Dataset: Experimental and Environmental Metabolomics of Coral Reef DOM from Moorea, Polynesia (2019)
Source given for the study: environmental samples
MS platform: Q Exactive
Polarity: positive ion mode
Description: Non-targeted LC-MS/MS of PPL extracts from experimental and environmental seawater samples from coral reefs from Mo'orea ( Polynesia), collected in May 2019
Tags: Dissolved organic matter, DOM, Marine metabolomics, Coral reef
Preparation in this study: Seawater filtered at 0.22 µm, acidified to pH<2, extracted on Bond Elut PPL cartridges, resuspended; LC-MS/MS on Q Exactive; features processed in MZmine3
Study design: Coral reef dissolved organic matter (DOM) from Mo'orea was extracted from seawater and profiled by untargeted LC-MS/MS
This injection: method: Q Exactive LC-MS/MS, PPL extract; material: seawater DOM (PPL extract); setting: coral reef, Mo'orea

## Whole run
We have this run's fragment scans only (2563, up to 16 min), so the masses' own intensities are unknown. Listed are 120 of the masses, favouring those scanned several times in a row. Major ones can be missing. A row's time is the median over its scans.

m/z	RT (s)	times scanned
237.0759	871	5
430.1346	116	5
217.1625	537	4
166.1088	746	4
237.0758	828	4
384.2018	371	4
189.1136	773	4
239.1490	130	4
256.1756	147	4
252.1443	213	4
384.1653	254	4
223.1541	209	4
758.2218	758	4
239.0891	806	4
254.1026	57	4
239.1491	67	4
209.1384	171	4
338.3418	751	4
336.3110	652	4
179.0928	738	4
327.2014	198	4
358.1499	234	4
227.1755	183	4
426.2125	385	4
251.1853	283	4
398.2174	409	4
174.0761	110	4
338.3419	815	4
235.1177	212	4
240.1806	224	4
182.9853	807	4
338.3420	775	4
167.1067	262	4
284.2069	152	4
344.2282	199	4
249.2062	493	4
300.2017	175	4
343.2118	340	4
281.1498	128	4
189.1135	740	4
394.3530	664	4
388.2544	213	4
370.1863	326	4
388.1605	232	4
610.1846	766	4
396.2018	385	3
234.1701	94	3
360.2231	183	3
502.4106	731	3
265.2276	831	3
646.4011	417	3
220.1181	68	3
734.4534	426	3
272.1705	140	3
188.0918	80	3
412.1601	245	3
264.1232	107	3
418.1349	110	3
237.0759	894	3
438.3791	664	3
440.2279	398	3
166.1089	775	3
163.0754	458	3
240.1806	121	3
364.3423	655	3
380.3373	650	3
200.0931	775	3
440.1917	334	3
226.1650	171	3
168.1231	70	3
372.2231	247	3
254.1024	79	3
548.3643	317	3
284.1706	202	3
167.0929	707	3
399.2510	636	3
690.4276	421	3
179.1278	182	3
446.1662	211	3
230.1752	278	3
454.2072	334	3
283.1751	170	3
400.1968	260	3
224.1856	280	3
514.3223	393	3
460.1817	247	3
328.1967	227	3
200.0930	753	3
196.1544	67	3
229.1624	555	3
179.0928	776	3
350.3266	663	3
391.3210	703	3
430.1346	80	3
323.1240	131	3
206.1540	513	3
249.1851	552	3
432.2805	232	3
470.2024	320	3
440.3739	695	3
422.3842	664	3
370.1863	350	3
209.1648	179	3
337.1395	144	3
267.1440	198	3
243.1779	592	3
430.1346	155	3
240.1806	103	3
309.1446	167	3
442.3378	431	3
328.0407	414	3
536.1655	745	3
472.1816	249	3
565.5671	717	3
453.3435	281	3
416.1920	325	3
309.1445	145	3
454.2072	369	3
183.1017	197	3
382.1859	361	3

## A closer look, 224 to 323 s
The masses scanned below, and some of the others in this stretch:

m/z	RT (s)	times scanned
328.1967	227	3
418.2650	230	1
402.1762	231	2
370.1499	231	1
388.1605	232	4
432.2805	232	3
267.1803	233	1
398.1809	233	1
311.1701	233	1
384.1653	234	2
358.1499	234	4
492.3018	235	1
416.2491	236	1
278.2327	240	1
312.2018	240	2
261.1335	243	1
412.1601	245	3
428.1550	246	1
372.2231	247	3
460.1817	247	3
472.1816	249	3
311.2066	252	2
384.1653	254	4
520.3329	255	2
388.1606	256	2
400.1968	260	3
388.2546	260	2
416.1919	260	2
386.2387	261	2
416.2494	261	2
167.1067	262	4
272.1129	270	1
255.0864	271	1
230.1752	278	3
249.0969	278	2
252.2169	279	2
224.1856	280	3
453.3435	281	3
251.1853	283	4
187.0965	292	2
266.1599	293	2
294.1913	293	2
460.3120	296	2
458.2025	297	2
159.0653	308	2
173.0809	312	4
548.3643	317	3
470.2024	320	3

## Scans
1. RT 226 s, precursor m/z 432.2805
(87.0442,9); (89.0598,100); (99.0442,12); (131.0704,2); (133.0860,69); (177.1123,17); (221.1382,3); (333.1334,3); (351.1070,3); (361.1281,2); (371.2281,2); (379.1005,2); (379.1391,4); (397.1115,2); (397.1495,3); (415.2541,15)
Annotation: [M+NH4]+ of C18H38O10, probably Nonaethylene glycol, OCCOCCOCCOCCOCCOCCOCCOCCOCCO. Confidence 0.87. Class: Organooxygen compounds.
Peak formulas, by exact mass:
  87.0442 C4H7O2+
  89.0598 C4H9O2+
  99.0442 C5H7O2+
  133.0860 C6H13O3+
  177.1123 C8H17O4+
  415.2541 C18H39O10+
Chance of each structure for C18H38O10 [M+NH4]+:
  Nonaethylene glycol, OCCOCCOCCOCCOCCOCCOCCOCCOCCO, p=87%
  not listed, p=13%

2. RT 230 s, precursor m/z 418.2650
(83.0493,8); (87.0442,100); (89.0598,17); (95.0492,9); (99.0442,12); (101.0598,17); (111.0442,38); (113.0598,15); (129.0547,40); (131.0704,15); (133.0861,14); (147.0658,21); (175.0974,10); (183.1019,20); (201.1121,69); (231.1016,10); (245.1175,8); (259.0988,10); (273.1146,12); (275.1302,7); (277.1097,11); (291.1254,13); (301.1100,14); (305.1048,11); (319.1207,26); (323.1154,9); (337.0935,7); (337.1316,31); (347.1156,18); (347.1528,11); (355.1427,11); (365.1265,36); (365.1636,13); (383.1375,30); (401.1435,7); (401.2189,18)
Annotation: Ion C17H40NO10+, likely [M+NH4]+ of C17H36O10; structure open. This scan alone may not settle the call. Confidence 0.76.
Peak formulas, by exact mass:
  83.0493 C5H7O+
  87.0442 C4H7O2+
  89.0598 C4H9O2+
  95.0492 C6H7O+
  99.0442 C5H7O2+
  101.0598 C5H9O2+
  111.0442 C6H7O2+
  113.0598 C6H9O2+
  129.0547 C6H9O3+
  131.0704 C6H11O3+
  133.0861 C6H13O3+
  147.0658 C6H11O4+
  175.0974 C8H15O4+
  183.1019 C10H15O3+
  201.1121 C10H17O4+

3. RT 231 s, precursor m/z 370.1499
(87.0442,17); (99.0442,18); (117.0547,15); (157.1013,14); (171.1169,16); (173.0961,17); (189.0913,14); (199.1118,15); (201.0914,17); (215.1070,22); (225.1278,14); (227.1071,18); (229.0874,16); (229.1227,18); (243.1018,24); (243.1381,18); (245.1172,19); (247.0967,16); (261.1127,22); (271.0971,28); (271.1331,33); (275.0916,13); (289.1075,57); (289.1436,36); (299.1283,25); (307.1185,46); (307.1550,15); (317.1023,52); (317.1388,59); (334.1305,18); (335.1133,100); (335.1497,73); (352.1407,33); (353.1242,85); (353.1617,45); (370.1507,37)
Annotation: Ion C17H24NO8+, likely [M+NH4]+ of C17H20O8; structure open. Confidence 0.88.
Peak formulas, by exact mass:
  87.0442 C4H7O2+
  99.0442 C5H7O2+
  117.0547 C5H9O3+
  157.1013 C12H13+
  171.1169 C13H15+
  173.0961 C12H13O+
  189.0913 C12H13O2+
  199.1118 C14H15O+
  201.0914 C13H13O2+
  215.1070 C14H15O2+
  225.1278 C16H17O+
  227.1071 C15H15O2+
  229.1227 C15H17O2+
  243.1018 C15H15O3+
  243.1381 C16H19O2+
  245.1172 C15H17O3+
  247.0967 C14H15O4+
  261.1127 C15H17O4+
  271.0971 C16H15O4+
  275.0916 C15H15O5+
  289.1075 C16H17O5+
  307.1185 C16H19O6+
  317.1023 C17H17O6+
  335.1133 C17H19O7+
  353.1242 C17H21O8+
  370.1507 C17H24NO8+ (precursor)

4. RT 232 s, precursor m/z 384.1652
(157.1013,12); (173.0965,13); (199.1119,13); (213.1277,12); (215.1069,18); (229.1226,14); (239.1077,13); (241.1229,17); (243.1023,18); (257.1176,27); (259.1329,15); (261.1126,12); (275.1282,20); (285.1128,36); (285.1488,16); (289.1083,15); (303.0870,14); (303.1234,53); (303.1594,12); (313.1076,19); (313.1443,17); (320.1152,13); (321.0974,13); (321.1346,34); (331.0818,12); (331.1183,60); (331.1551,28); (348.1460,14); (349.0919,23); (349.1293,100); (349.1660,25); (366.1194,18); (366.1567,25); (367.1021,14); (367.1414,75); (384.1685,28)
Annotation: Ion C18H26NO8+, likely [M+NH4]+ of C18H22O8; structure open. Confidence 0.99.
Peak formulas, by exact mass:
  157.1013 C12H13+
  173.0965 C12H13O+
  199.1119 C14H15O+
  213.1277 C15H17O+
  215.1069 C14H15O2+
  229.1226 C15H17O2+
  239.1077 C16H15O2+
  241.1229 C16H17O2+
  243.1023 C15H15O3+
  257.1176 C16H17O3+
  259.1329 C16H19O3+
  261.1126 C15H17O4+
  275.1282 C16H19O4+
  285.1128 C17H17O4+
  289.1083 C16H17O5+
  303.0870 C16H15O6+
  303.1234 C17H19O5+
  313.1076 C18H17O5+
  321.0974 C16H17O7+
  321.1346 C17H21O6+
  331.1183 C18H19O6+
  349.1293 C18H21O7+
  384.1685 C18H26NO8+ (precursor)

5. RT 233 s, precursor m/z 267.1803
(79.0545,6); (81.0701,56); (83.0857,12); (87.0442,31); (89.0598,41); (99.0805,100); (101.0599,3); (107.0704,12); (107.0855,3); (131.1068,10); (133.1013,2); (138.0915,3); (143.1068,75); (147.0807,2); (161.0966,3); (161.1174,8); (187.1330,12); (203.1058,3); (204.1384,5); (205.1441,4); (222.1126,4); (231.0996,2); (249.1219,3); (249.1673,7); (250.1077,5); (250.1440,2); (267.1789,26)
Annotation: Ion C12H27O6+, likely [M+H]+ of C12H26O6; structure open. Confidence 0.99.
Peak formulas, by exact mass:
  79.0545 C6H7+
  81.0701 C6H9+
  83.0857 C6H11+
  87.0442 C4H7O2+
  89.0598 C4H9O2+
  99.0805 C6H11O+
  107.0704 C4H11O3+
  131.1068 C7H15O2+
  143.1068 C8H15O2+
  161.1174 C8H17O3+
  187.1330 C10H19O3+
  205.1441 C10H21O4+
  267.1789 C12H27O6+ (precursor)

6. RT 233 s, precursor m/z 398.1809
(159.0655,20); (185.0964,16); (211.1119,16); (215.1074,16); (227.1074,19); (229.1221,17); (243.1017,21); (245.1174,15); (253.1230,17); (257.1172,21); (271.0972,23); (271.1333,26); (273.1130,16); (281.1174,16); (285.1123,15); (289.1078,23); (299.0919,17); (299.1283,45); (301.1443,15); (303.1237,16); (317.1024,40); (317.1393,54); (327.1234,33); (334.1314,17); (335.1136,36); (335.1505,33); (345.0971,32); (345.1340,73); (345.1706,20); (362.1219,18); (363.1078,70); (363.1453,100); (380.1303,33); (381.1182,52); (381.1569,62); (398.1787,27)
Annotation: Ion C19H28NO8+, likely [M+NH4]+ of C19H24O8; structure open. Confidence 0.98.
Peak formulas, by exact mass:
  159.0655 C7H11O4+
  185.0964 C13H13O+
  211.1119 C15H15O+
  215.1074 C14H15O2+
  229.1221 C15H17O2+
  245.1174 C15H17O3+
  253.1230 C17H17O2+
  257.1172 C16H17O3+
  271.0972 C16H15O4+
  271.1333 C17H19O3+
  273.1130 C16H17O4+
  281.1174 C18H17O3+
  285.1123 C17H17O4+
  289.1078 C16H17O5+
  299.0919 C17H15O5+
  299.1283 C18H19O4+
  301.1443 C18H21O4+
  303.1237 C17H19O5+
  317.1024 C17H17O6+
  317.1393 C18H21O5+
  327.1234 C19H19O5+
  335.1136 C17H19O7+
  345.1340 C19H21O6+
  398.1787 C19H28NO8+ (precursor)

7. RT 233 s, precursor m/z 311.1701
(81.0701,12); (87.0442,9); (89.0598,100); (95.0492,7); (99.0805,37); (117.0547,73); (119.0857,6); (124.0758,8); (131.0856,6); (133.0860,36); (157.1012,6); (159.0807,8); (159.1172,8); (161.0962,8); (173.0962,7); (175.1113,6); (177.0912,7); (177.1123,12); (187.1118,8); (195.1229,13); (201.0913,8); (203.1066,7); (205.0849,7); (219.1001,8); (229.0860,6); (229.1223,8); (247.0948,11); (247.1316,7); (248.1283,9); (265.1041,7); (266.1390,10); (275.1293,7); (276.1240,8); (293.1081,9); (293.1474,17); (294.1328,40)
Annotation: [M+H]+ of C13H26O8; a weak lead is COC(=O)COCCOCCOCCOCCOCCO or something close to it. Confidence 0.51.
Peak formulas, by exact mass:
  81.0701 C6H9+
  87.0442 C4H7O2+
  89.0598 C4H9O2+
  95.0492 C6H7O+
  99.0805 C6H11O+
  117.0547 C5H9O3+
  119.0857 C9H11+
  131.0856 C10H11+
  133.0860 C6H13O3+
  157.1012 C12H13+
  159.0807 C11H11O+
  159.1172 C12H15+
  161.0962 C11H13O+
  175.1113 C12H15O+
  177.0912 C11H13O2+
  177.1123 C8H17O4+
  195.1229 C8H19O5+
Chance of each structure for C13H26O8 [M+H]+:
  COC(=O)COCCOCCOCCOCCOCCO, p=20%
  not listed, p=80%

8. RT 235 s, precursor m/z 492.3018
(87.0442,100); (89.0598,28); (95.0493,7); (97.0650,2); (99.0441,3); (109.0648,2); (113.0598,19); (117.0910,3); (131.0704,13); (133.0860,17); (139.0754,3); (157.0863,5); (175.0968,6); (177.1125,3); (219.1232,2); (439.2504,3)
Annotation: [M+NH4]+ of C20H42O12; a weak lead is OCCOCCOCCOCCOCCOOCCOCCOCCOCCOCCO or something close to it. Confidence 0.52. Class: Organooxygen compounds.
Peak formulas, by exact mass:
  87.0442 C4H7O2+
  89.0598 C4H9O2+
  95.0493 C6H7O+
  113.0598 C6H9O2+
  131.0704 C6H11O3+
  133.0860 C6H13O3+
  157.0863 C8H13O3+
  175.0968 C8H15O4+
Chance of each structure for C20H42O12 [M+NH4]+:
  OCCOCCOCCOCCOCCOOCCOCCOCCOCCOCCO, p=20%
  not listed, p=80%

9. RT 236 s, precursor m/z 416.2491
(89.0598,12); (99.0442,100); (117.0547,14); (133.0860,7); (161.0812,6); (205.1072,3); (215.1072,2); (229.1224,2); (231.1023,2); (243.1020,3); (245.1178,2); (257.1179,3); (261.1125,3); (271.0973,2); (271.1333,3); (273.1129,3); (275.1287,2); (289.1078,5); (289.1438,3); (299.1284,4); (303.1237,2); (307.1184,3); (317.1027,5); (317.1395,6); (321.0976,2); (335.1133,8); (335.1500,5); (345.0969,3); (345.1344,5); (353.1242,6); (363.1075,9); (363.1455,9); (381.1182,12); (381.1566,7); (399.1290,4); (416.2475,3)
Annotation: Ion C17H38NO10+, likely [M+NH4]+ of C17H34O10; structure open. Confidence 0.97.
Peak formulas, by exact mass:
  89.0598 C4H9O2+
  99.0442 C5H7O2+
  117.0547 C5H9O3+
  133.0860 C6H13O3+
  161.0812 C7H13O4+
  416.2475 C17H38NO10+ (precursor)

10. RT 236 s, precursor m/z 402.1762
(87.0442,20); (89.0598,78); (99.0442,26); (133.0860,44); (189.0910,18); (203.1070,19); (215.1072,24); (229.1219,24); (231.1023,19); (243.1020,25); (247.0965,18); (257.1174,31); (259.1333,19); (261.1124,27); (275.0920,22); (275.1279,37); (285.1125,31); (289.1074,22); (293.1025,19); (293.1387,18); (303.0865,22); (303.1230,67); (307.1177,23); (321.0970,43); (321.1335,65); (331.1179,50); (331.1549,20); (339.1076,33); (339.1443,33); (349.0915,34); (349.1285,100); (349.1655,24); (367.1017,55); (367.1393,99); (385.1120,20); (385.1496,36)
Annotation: Ion C18H28NO9+, likely [M+NH4]+ of C18H24O9; structure open. Confidence 0.99.
Peak formulas, by exact mass:
  87.0442 C4H7O2+
  89.0598 C4H9O2+
  99.0442 C5H7O2+
  133.0860 C6H13O3+
  189.0910 C12H13O2+
  203.1070 C13H15O2+
  215.1072 C14H15O2+
  229.1219 C15H17O2+
  243.1020 C15H15O3+
  257.1174 C16H17O3+
  259.1333 C16H19O3+
  261.1124 C15H17O4+
  275.0920 C15H15O5+
  275.1279 C16H19O4+
  285.1125 C17H17O4+
  289.1074 C16H17O5+
  293.1025 C15H17O6+
  293.1387 C16H21O5+
  303.0865 C16H15O6+
  303.1230 C17H19O5+
  307.1177 C16H19O6+
  321.0970 C16H17O7+
  321.1335 C17H21O6+
  331.1179 C18H19O6+
  339.1076 C16H19O8+
  339.1443 C17H23O7+
  349.1285 C18H21O7+
  367.1393 C18H23O8+
  385.1496 C18H25O9+

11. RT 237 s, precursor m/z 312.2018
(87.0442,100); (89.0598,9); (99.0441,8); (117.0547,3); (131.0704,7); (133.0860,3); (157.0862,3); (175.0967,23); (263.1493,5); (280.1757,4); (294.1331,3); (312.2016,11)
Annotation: Ion C13H30NO7+, likely [M+NH4]+ of C13H26O7; structure open. Confidence 0.98.
Peak formulas, by exact mass:
  87.0442 C4H7O2+
  89.0598 C4H9O2+
  99.0441 C5H7O2+
  131.0704 C6H11O3+
  263.1493 C12H23O6+
  312.2016 C13H30NO7+ (precursor)
Chance of each structure for C13H26O7 [M+NH4]+:
  COCCOCCOCCOCCOCCOC(C)=O, p=18%
  2-methoxy-1,4,7,10,13,16-hexaoxacyclooctadecane, COC1COCCOCCOCCOCCOCCO1, p=7%
  COCCOCCOCCOCCOCCOCC=O, p=3%
  not listed, p=72%

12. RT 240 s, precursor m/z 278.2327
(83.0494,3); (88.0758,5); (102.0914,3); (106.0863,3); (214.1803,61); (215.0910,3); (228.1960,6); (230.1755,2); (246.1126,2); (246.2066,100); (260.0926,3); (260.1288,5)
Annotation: Ion formula probably C14H32NO4+. Confidence 0.80.
Peak formulas, by exact mass:
  88.0758 C4H10NO+
  214.1803 C12H24NO2+
  228.1960 C13H26NO2+
  246.2066 C13H28NO3+

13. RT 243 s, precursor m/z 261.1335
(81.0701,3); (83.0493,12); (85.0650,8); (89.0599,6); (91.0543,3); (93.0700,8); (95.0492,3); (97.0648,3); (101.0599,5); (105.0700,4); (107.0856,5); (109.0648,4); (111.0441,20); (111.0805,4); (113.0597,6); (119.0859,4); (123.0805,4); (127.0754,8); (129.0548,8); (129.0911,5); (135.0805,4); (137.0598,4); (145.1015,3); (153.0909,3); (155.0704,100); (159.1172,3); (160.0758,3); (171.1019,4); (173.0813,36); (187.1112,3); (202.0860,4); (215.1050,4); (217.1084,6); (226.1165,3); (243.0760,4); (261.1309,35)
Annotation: Probably not a sample metabolite as such: magnesium adduct ion, MgC12H19N3O2+. Confidence 0.65.

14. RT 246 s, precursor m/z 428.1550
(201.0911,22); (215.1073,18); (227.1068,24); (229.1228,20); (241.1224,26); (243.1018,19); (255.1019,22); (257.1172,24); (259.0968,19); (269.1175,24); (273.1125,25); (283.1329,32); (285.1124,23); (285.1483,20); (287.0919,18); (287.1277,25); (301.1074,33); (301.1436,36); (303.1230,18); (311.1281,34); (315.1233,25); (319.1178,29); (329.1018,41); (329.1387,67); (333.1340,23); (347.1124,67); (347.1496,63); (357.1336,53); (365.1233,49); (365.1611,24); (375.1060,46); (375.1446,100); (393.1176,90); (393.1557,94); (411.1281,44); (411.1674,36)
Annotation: Ion C19H26NO10+, likely [M+NH4]+ of C19H22O10; structure open. Confidence 0.92.
Peak formulas, by exact mass:
  201.0911 C13H13O2+
  215.1073 C14H15O2+
  227.1068 C15H15O2+
  229.1228 C15H17O2+
  241.1224 C16H17O2+
  243.1018 C15H15O3+
  255.1019 C16H15O3+
  257.1172 C16H17O3+
  259.0968 C15H15O4+
  269.1175 C17H17O3+
  273.1125 C16H17O4+
  283.1329 C18H19O3+
  285.1124 C17H17O4+
  285.1483 C18H21O3+
  287.0919 C16H15O5+
  287.1277 C17H19O4+
  301.1074 C17H17O5+
  301.1436 C18H21O4+
  303.1230 C17H19O5+
  315.1233 C18H19O5+
  319.1178 C17H19O6+
  329.1018 C18H17O6+
  333.1340 C18H21O6+
  347.1124 C18H19O7+
  365.1233 C18H21O8+
  393.1176 C19H21O9+
  411.1281 C19H23O10+

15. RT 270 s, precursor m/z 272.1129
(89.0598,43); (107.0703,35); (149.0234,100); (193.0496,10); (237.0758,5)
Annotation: [M+NH4]+ of C12H14O6; best candidate, uncertain: 2-[2-(2-hydroxyethoxy)ethoxycarbonyl]benzoic acid, O=C(O)c1ccccc1C(=O)OCCOCCO. Confidence 0.65.
Peak formulas, by exact mass:
  89.0598 C4H9O2+
  107.0703 C4H11O3+
  149.0234 C8H5O3+
  193.0496 C10H9O4+
  237.0758 C12H13O5+
Chance of each structure for C12H14O6 [M+NH4]+:
  2-[2-(2-hydroxyethoxy)ethoxycarbonyl]benzoic acid, O=C(O)c1ccccc1C(=O)OCCOCCO, p=65%
  not listed, p=35%

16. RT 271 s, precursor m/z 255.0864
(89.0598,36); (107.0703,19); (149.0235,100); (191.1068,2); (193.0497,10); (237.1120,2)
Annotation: Comes out with scan 15, and the two masses fit one molecule, C12H14O6, as [M+NH4]+ there and [M+H]+ here. [M+H]+ of C12H14O6; best candidate, uncertain: 2-[2-(2-hydroxyethoxy)ethoxycarbonyl]benzoic acid, O=C(O)c1ccccc1C(=O)OCCOCCO. Confidence 0.57. Class: Benzene and substituted derivatives.
Peak formulas, by exact mass:
  89.0598 C4H9O2+
  107.0703 C4H11O3+
  149.0235 C8H5O3+
  193.0497 C10H9O4+
Chance of each structure for C12H14O6 [M+H]+:
  2-[2-(2-hydroxyethoxy)ethoxycarbonyl]benzoic acid, O=C(O)c1ccccc1C(=O)OCCOCCO, p=57%
  bis(2-hydroxyethyl) benzene-1,2-dicarboxylate, O=C(OCCO)c1ccccc1C(=O)OCCO, p=5%
  not listed, p=38%

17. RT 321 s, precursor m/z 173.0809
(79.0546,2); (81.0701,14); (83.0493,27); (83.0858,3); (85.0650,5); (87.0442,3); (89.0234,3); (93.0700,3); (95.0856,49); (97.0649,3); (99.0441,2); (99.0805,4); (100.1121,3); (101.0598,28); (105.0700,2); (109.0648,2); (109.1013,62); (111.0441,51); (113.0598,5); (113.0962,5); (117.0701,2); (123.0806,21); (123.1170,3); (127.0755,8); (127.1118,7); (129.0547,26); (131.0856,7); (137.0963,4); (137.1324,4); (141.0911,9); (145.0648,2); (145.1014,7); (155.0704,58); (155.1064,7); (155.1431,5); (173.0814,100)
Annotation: Ion formula C8H13O4+; adduct and structure open. Possibly formed in the source. Confidence 0.99.
Peak formulas, by exact mass:
  81.0701 C6H9+
  83.0493 C5H7O+
  83.0858 C6H11+
  85.0650 C5H9O+
  87.0442 C4H7O2+
  89.0234 C3H5O3+
  93.0700 C7H9+
  95.0856 C7H11+
  97.0649 C6H9O+
  99.0805 C6H11O+
  101.0598 C5H9O2+
  111.0441 C6H7O2+
  113.0598 C6H9O2+
  127.0755 C7H11O2+
  129.0547 C6H9O3+
  155.0704 C8H11O3+
  173.0814 C8H13O4+ (precursor)

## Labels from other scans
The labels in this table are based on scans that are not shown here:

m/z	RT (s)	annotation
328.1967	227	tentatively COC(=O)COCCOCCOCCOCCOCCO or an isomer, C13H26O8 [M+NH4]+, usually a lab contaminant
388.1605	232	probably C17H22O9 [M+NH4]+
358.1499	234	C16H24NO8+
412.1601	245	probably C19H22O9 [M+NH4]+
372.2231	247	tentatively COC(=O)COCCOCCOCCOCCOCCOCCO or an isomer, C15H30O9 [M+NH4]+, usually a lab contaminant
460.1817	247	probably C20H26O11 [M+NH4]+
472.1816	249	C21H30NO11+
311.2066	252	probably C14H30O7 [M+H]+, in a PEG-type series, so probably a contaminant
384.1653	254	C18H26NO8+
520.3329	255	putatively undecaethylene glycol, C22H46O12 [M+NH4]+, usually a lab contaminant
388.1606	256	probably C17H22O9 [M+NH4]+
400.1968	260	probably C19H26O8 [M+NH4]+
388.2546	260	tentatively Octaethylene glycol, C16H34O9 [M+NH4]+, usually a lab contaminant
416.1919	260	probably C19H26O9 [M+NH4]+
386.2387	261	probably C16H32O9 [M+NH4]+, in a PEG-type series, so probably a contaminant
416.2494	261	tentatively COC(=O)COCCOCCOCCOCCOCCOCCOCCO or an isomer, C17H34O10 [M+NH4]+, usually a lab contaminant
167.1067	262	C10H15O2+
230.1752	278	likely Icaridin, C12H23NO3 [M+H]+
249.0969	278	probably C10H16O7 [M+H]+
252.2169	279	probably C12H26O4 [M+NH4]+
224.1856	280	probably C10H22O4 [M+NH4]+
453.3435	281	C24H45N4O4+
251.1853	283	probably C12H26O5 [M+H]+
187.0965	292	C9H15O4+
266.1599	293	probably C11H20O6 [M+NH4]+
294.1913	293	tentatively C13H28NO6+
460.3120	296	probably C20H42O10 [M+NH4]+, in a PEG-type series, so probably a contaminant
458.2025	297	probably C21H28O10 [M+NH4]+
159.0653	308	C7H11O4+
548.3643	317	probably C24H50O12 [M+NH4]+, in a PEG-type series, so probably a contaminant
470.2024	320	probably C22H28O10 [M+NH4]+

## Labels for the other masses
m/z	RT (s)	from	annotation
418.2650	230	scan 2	probably C17H36O10 [M+NH4]+
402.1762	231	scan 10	probably C18H24O9 [M+NH4]+
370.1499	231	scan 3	probably C17H20O8 [M+NH4]+
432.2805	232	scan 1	likely Nonaethylene glycol, C18H38O10 [M+NH4]+, usually a lab contaminant
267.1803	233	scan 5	probably C12H26O6 [M+H]+, in a PEG-type series, so probably a contaminant
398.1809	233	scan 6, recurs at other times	probably C19H24O8 [M+NH4]+ (perhaps background, or a peak's tail)
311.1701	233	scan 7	tentatively COC(=O)COCCOCCOCCOCCOCCO or an isomer, C13H26O8 [M+H]+, usually a lab contaminant
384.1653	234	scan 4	probably C18H22O8 [M+NH4]+
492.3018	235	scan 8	tentatively OCCOCCOCCOCCOCCOOCCOCCOCCOCCOCCO or an isomer, C20H42O12 [M+NH4]+, usually a lab contaminant
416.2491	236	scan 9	probably C17H34O10 [M+NH4]+, in a PEG-type series, so probably a contaminant
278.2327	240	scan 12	tentatively C14H32NO4+
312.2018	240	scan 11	probably C13H26O7 [M+NH4]+
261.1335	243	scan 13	probably a magnesium adduct ion
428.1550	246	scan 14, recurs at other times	probably C19H22O10 [M+NH4]+ (perhaps background, or a peak's tail)
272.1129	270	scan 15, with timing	probably [M+NH4]+ of the molecule that gives 255.0864 (C12H14O6), usually a lab contaminant
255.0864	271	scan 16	tentatively 2-[2-(2-hydroxyethoxy)ethoxycarbonyl]benzoic acid, C12H14O6 [M+H]+, usually a lab contaminant
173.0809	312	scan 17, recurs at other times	C8H13O4+ (perhaps background, or a peak's tail)

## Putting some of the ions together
- At 271 s, 2 masses probably come from one molecule, tentatively 2-[2-(2-hydroxyethoxy)ethoxycarbonyl]benzoic acid (C12H14O6), usually a lab contaminant: 255.0864 [M+H]+ and 272.1129 [M+NH4]+.